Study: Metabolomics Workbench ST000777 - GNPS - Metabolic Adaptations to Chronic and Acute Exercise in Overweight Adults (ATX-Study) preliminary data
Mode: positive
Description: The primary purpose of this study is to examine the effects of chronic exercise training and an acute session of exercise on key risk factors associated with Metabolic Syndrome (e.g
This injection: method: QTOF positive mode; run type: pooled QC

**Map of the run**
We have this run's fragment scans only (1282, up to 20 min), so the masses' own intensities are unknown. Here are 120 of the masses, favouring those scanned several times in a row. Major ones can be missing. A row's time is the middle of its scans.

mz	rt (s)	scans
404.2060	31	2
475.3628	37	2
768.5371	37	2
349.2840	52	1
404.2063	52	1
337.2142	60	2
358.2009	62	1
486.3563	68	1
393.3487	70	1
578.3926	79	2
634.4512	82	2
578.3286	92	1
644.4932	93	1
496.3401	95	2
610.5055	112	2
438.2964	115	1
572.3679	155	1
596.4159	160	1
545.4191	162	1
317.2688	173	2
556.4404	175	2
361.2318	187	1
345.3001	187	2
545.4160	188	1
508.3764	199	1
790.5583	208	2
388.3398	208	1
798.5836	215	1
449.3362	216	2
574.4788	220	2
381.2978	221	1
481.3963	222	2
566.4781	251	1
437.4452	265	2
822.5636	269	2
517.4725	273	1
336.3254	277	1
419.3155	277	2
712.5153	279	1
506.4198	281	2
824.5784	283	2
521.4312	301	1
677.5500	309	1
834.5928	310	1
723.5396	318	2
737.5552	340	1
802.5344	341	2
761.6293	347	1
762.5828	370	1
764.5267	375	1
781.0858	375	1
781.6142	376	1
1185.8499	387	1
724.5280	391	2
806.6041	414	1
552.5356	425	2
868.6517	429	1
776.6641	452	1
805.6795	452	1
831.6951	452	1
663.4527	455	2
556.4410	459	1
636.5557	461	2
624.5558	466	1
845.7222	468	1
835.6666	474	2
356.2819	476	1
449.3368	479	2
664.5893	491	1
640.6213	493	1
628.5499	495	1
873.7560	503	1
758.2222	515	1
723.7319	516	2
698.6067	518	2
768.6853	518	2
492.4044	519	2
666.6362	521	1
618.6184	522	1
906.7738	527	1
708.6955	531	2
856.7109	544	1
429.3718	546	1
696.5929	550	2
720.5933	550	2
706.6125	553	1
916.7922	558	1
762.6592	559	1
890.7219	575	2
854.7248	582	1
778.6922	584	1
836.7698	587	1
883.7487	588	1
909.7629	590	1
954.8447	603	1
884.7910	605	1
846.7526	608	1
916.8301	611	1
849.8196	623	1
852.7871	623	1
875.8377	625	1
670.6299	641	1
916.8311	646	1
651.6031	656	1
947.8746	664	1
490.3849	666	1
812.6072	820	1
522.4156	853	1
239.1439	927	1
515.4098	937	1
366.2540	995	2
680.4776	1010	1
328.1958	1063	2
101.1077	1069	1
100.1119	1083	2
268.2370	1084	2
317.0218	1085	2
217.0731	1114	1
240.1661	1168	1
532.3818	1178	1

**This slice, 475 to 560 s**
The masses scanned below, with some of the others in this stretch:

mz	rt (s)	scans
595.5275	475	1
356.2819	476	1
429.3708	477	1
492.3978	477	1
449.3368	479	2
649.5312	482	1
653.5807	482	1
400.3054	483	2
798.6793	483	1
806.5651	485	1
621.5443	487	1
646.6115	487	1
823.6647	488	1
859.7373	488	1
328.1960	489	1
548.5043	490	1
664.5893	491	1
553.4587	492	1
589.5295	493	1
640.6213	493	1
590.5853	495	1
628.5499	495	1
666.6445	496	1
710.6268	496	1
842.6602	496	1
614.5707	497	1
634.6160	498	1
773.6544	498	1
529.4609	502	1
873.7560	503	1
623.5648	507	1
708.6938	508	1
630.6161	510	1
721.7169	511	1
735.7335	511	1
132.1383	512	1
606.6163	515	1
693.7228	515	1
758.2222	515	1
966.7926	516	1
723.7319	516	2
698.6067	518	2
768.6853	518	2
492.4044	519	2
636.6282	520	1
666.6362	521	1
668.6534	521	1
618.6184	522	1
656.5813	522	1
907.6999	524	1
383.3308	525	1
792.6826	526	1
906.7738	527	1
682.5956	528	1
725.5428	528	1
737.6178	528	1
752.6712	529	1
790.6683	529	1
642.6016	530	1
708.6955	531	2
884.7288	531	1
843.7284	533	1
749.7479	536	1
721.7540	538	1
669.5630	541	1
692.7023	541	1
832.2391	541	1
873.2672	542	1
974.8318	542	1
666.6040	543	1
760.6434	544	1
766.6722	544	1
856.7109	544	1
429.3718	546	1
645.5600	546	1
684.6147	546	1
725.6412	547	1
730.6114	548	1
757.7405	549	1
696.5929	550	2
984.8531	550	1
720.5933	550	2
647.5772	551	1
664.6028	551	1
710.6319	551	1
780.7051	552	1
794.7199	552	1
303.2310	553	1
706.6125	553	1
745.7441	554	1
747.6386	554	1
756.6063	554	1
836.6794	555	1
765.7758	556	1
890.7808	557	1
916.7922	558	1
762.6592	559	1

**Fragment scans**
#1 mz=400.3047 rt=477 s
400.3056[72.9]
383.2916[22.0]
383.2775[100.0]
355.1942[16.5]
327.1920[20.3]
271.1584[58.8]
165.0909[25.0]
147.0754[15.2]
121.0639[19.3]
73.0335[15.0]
Composition C22H42NO5+; not identified further. A better scan would help confirm this.

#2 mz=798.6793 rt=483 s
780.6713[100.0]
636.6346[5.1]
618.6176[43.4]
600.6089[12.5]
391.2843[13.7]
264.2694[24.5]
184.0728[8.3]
Ion C47H92NO8+, likely [M+H]+ of C47H91NO8; structure open. Estimated probability 0.99. Class: Sphingolipids.
Peak formulas, by exact mass:
264.2694 C18H34N+
391.2843 C24H39O4+
600.6089 C41H78NO+
636.6346 C41H82NO3+
780.6713 C47H90NO7+

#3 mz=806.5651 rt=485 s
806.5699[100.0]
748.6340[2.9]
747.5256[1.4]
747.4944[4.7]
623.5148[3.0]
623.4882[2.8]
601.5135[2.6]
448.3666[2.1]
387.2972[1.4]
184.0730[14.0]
Best ion formula, uncertain: C46H81NO8P+.

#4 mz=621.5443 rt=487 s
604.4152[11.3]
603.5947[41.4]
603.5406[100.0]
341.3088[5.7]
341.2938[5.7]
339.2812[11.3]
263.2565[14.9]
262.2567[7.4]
Best ion formula, uncertain: C39H73O5+.
Peak formulas, by exact mass:
603.5406 C39H71O4+

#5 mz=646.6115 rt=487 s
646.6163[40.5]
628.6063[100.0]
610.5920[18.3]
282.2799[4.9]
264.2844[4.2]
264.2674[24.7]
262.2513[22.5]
Ion C42H80NO3+, likely [M+H]+ of C42H79NO3; structure open. Estimated probability 0.99. Class: Sphingolipids.
Peak formulas, by exact mass:
282.2799 C18H36NO+
610.5920 C42H76NO+
628.6063 C42H78NO2+
646.6163 precursor

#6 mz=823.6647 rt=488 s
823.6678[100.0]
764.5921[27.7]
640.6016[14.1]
Ion C46H93N2NaO6P+, likely [M+Na]+ of C46H93N2O6P; structure open. Estimated probability 0.99. Class: Sphingolipids.
Peak formulas, by exact mass:
640.6016 C41H79NNaO2+
764.5921 C43H84NNaO6P+
823.6678 precursor

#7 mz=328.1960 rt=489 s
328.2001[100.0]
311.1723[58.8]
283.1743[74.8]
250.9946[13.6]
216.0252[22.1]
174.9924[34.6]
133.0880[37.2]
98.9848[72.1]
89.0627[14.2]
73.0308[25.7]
Best ion formula, uncertain: C13H30NO8+. This spectrum alone may not be enough to confirm it.

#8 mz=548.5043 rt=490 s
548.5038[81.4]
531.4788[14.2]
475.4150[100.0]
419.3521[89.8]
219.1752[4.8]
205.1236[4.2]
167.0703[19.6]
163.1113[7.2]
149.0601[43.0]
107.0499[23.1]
[M+NH4]+ of C35H62O3; probably Irganox 1076, CCCCCCCCCCCCCCCCCCOC(=O)CCc1cc(C(C)(C)C)c(O)c(C(C)(C)C)c1 or a near isomer. Estimated probability 0.87. Class: Fatty Acyls.
Peak formulas, by exact mass:
107.0499 C7H7O+
149.0601 C9H9O2+
167.0703 C9H11O3+
205.1236 C13H17O2+
219.1752 C15H23O+
419.3521 C27H47O3+
475.4150 C31H55O3+
531.4788 C35H63O3+
548.5038 precursor
Chance of each structure for C35H62O3 [M+NH4]+:
Irganox 1076, CCCCCCCCCCCCCCCCCCOC(=O)CCc1cc(C(C)(C)C)c(O)c(C(C)(C)C)c1: 0.43
octadecyl 3-(2,3-ditert-butyl-4-hydroxyphenyl)propanoate, CCCCCCCCCCCCCCCCCCOC(=O)CCc1ccc(O)c(C(C)(C)C)c1C(C)(C)C: 0.03
other: 0.54

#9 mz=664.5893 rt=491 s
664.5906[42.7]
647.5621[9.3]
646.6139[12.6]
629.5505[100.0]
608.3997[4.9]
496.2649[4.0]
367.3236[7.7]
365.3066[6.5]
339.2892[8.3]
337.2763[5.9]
Ion C41H78NO5+, likely [M+NH4]+ of C41H74O5; structure open. Estimated probability 0.98. Class: Glycerolipids.
Peak formulas, by exact mass:
337.2763 C21H37O3+
339.2892 C21H39O3+
365.3066 C23H41O3+
367.3236 C23H43O3+
629.5505 C41H73O4+
647.5621 C41H75O5+
664.5906 precursor

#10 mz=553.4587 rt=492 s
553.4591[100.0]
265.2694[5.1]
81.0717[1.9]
Appears at about the same time as scan 8, and together they fit one molecule, C35H62O3, as [M+NH4]+ there and [M+Na]+ here. The ion is then C35H62NaO3+.

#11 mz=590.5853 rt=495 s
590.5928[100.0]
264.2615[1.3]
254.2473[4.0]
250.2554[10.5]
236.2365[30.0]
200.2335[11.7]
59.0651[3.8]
Composition C39H76NO2+; not identified further. A better scan would help confirm this.

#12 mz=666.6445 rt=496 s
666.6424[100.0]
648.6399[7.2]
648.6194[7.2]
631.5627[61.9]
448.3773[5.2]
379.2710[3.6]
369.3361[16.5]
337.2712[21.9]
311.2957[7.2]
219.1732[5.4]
Losses from the precursor: H2O to 648.6399.

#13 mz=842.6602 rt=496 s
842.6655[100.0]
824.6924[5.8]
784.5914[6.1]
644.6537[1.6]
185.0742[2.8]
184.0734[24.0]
Fragments are those of a phosphatidylcholine. Mass fits PC 40:2, C48H92NO8P, as [M+H]+.
Peak formulas, by exact mass:
184.0734 C5H15NO4P+
784.5914 C44H83NO8P+
842.6655 precursor

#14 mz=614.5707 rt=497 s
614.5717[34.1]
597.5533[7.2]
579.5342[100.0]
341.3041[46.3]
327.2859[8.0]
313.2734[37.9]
[M+NH4]+ of DG 16:0_18:0, C37H72O5 (rule-based lipid annotation).
Peak formulas, by exact mass:
313.2734 C19H37O3+
579.5342 C37H71O4+
614.5717 precursor

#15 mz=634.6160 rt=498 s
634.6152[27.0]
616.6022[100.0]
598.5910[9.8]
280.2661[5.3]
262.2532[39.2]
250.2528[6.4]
Ion C41H80NO3+, likely [M+H]+ of C41H79NO3; structure open. Estimated probability 0.99.
Peak formulas, by exact mass:
250.2528 C17H32N+
262.2532 C18H32N+
280.2661 C18H34NO+
616.6022 C41H78NO2+
634.6152 precursor

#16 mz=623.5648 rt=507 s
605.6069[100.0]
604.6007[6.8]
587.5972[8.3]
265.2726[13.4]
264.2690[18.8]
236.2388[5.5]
Best ion formula, uncertain: C39H75O5+. Much of the strong signal is not assigned to this ion.

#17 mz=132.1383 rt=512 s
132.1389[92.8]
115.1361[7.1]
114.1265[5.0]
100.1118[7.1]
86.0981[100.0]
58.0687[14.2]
Best ion formula, uncertain: C7H18NO+. This spectrum alone may not be enough to confirm it. Much of the strong signal is not assigned to this ion.

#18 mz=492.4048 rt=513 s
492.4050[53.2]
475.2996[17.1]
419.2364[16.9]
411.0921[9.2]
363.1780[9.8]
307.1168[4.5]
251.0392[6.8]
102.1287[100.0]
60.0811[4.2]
By mass alone: 102.1287 C6H16N+. Tentative formulas, best first: C30H54NO4+, score 0.41.

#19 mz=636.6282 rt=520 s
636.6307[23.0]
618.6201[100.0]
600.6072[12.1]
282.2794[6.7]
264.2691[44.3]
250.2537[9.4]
[M+H]+ of Cer 18:1;O2/23:0, C41H81NO3 (rule-based lipid annotation). Double-bond positions are not determined.
Peak formulas, by exact mass:
250.2537 C17H32N+
264.2691 C18H34N+
282.2794 C18H36NO+
600.6072 C41H78NO+
618.6201 C41H80NO2+
636.6307 precursor

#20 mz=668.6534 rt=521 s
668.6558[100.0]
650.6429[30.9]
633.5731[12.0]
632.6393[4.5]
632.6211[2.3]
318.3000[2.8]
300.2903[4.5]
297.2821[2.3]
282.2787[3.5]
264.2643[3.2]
Best ion formula, uncertain: C42H86NO4+. This spectrum alone may not be enough to confirm it.

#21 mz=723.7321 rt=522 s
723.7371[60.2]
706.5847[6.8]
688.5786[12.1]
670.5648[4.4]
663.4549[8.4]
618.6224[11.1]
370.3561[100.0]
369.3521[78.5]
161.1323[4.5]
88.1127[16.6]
Tentative formulas, best first: C46H95N2O3+, score 0.59. If right, neutral C46H94N2O3, [M+H]+. Under C46H95N2O3+: peaks explained: 369.3521 C27H45+, 161.1323 C12H17+, 88.1127 C5H14N+.

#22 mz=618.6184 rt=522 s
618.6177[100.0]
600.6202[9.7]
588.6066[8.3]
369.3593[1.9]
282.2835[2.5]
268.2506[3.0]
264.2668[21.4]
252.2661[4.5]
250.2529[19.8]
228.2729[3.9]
Comes out with scan 19, and the two masses fit one molecule, C41H81NO3, as [M+H]+ there and [M+H-H2O]+ here. The ion is then C41H80NO2+.

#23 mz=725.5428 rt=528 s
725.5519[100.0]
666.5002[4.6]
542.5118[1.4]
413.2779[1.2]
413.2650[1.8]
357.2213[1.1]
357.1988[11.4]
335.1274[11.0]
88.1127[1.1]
Best ion formula, uncertain: C47H74NaO4+. Another ion of the same compound would help confirm this.

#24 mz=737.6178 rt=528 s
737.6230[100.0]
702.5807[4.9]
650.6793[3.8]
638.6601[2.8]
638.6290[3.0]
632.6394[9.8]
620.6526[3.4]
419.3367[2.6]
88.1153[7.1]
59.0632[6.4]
Best ion formula, uncertain: C47H81N2O4+. Another ion of the same compound would help confirm this.

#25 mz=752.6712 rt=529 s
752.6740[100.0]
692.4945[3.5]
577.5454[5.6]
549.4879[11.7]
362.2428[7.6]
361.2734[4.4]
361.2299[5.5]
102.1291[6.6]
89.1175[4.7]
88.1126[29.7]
By mass alone: 102.1291 C6H16N+, 88.1126 C5H14N+.

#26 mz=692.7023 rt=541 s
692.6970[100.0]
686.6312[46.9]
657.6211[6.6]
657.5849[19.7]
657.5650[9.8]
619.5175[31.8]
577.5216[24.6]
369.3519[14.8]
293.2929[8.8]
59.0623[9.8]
Likely inorganic or metal-containing ion. Estimated probability 0.65.

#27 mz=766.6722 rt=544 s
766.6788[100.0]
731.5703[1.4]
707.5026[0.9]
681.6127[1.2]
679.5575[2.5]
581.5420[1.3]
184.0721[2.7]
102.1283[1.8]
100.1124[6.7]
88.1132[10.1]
By mass alone: 102.1283 C6H16N+, 100.1124 C6H14N+, 88.1132 C5H14N+.

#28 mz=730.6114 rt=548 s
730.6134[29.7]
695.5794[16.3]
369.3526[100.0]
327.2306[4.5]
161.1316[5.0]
Best ion formula, uncertain: C42H85NO6P+. Another ion of the same compound would help confirm this. Estimated probability 0.56.
Peak formulas, by exact mass:
327.2306 C15H36O5P+
369.3526 C27H45+
695.5794 C42H80O5P+
730.6134 precursor

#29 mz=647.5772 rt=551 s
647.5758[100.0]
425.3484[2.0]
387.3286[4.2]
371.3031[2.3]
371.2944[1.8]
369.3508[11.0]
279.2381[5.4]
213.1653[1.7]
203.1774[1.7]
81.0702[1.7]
Best ion formula, uncertain: C45H75O2+.

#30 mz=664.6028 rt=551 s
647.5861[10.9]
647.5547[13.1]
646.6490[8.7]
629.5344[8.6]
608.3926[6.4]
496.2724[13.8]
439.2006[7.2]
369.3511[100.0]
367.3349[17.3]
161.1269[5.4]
cholesteryl ester; CE 18:3; C45H74O2; [M+NH4]+.

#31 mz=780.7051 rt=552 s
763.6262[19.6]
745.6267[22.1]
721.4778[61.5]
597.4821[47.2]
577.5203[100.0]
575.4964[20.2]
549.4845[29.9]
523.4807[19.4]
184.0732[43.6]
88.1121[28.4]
By mass alone: 88.1121 C5H14N+.

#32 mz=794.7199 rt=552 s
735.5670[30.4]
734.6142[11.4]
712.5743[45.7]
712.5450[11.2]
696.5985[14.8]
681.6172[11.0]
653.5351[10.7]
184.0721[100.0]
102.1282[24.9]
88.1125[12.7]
By mass alone: 102.1282 C6H16N+, 88.1125 C5H14N+.

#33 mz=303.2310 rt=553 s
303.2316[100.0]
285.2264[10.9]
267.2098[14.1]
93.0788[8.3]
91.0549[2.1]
Composition C20H31O2+; not identified further.

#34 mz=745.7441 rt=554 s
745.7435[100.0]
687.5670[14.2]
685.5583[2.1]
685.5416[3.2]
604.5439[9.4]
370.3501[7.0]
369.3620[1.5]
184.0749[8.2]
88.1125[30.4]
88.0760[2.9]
By mass alone: 88.1125 C5H14N+, 88.0760 C4H10NO+.

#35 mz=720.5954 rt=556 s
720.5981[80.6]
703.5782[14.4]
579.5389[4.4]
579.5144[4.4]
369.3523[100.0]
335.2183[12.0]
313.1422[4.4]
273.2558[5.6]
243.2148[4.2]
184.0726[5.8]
[M+NH4]+ of C47H74O4; best candidate, uncertain: CCCCCC(O)C=CC1C(=O)C=CC1CC=CCCCC(=O)OC1CCC2(C)C(=CCC3C2CCC2(C)C(C(C)CCCC(C)C)CCC32)C1. A better scan would help confirm this. Estimated probability 0.56.
Peak formulas, by exact mass:
369.3523 C27H45+
579.5144 C40H67O2+
579.5389 C37H71O4+
720.5981 precursor
Chance of each structure for C47H74O4 [M+NH4]+:
CCCCCC(O)C=CC1C(=O)C=CC1CC=CCCCC(=O)OC1CCC2(C)C(=CCC3C2CCC2(C)C(C(C)CCCC(C)C)CCC32)C1: 0.56
other: 0.44

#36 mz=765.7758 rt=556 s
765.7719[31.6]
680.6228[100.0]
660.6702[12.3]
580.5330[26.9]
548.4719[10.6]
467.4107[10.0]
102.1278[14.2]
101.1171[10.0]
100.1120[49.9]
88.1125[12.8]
By mass alone: 102.1278 C6H16N+, 100.1120 C6H14N+, 88.1125 C5H14N+.

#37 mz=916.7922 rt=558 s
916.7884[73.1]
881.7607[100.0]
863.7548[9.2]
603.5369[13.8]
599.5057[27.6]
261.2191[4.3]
Losses from the precursor: H2O + NH3 to 881.7607. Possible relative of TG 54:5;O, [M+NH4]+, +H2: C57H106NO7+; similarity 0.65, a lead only.

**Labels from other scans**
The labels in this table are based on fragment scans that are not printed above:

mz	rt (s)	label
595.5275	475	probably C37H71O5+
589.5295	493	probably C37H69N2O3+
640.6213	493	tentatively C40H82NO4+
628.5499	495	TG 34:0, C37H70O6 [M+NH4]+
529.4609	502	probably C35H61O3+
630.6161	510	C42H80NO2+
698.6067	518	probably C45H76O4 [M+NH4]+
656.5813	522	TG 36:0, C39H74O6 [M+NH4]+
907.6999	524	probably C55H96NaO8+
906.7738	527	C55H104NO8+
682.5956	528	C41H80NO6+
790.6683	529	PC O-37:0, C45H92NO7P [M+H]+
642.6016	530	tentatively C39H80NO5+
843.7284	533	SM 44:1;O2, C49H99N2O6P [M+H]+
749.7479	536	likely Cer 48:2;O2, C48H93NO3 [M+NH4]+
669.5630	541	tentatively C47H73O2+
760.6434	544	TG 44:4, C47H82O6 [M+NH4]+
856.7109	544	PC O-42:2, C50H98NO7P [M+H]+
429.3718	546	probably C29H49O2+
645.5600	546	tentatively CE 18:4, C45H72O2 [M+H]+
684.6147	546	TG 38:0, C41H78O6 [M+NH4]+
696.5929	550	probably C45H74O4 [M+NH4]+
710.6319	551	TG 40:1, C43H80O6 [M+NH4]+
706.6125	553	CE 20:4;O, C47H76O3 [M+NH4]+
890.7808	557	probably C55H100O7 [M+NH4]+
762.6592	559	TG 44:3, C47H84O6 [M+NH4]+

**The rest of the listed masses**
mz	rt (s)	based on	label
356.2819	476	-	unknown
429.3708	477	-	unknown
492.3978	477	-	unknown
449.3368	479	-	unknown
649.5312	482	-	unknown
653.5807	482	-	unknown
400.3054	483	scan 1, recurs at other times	probably C22H42NO5+ (perhaps background, or a peak's tail)
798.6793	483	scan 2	probably C47H91NO8 [M+H]+
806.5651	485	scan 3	tentatively C46H81NO8P+
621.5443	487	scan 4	tentatively C39H73O5+
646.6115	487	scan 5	probably C42H79NO3 [M+H]+
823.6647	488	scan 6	probably C46H93N2O6P [M+Na]+
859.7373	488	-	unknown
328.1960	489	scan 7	tentatively C13H30NO8+
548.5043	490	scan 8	likely Irganox 1076 or an isomer, C35H62O3 [M+NH4]+, usually a lab contaminant
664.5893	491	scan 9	probably C41H74O5 [M+NH4]+
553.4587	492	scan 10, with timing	probably [M+Na]+ of the molecule that gives 548.5043 (likely Irganox 1076 or an isomer), usually a lab contaminant
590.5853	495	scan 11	probably C39H76NO2+
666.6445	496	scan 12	unknown
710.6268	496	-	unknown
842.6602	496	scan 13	PC 40:2, C48H92NO8P [M+H]+
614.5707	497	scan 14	DG 16:0_18:0, C37H72O5 [M+NH4]+
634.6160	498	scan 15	probably C41H79NO3 [M+H]+
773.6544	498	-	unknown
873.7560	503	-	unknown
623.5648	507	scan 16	tentatively C39H75O5+ (the spectrum may be mixed)
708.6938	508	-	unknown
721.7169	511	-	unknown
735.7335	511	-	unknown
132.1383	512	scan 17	tentatively C7H18NO+ (the spectrum may be mixed)
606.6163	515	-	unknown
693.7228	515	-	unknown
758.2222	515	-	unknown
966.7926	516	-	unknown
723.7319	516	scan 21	unknown
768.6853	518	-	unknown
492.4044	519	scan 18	unknown
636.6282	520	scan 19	Cer 18:1;O2/23:0, C41H81NO3 [M+H]+
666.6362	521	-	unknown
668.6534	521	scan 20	tentatively C42H86NO4+
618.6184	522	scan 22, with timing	probably [M+H-H2O]+ of the molecule that gives 636.6282 (Cer 18:1;O2/23:0)
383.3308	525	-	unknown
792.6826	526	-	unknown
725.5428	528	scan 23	tentatively C47H74NaO4+
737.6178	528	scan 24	tentatively C47H81N2O4+
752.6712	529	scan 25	unknown
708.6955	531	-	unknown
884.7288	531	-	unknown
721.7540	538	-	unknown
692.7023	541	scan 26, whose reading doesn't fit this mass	unknown
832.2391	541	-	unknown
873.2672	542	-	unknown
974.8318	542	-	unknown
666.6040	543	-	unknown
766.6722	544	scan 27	unknown
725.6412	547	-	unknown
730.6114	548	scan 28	tentatively C42H85NO6P+
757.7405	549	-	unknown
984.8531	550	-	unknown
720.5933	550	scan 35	tentatively CCCCCC(O)C=CC1C(=O)C=CC1CC=CCCCC(=O)OC1CCC2(C)C(=CCC3C2CCC2(C)C(C(C)CCCC(C)C)CCC32)C1, C47H74O4 [M+NH4]+
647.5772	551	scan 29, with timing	probably [M+H]+ of the molecule that gives 664.6028 (CE 18:3)
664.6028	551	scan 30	CE 18:3, C45H74O2 [M+NH4]+
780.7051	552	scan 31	unknown
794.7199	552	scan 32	unknown
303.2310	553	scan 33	probably C20H31O2+
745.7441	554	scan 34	unknown
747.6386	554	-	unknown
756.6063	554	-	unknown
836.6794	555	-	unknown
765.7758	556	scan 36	unknown
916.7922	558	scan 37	unknown

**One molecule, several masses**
- At 490 s, 2 masses probably come from one molecule, likely Irganox 1076 or an isomer (C35H62O3), usually a lab contaminant: 548.5043 [M+NH4]+ and 553.4587 [M+Na]+.
- At 520 s, 2 masses probably come from one molecule, Cer 18:1;O2/23:0 (C41H81NO3): 636.6282 [M+H]+ and 618.6184 [M+H-H2O]+.
- At 551 s, 2 masses probably come from one molecule, CE 18:3 (C45H74O2): 664.6028 [M+NH4]+ and 647.5772 [M+H]+.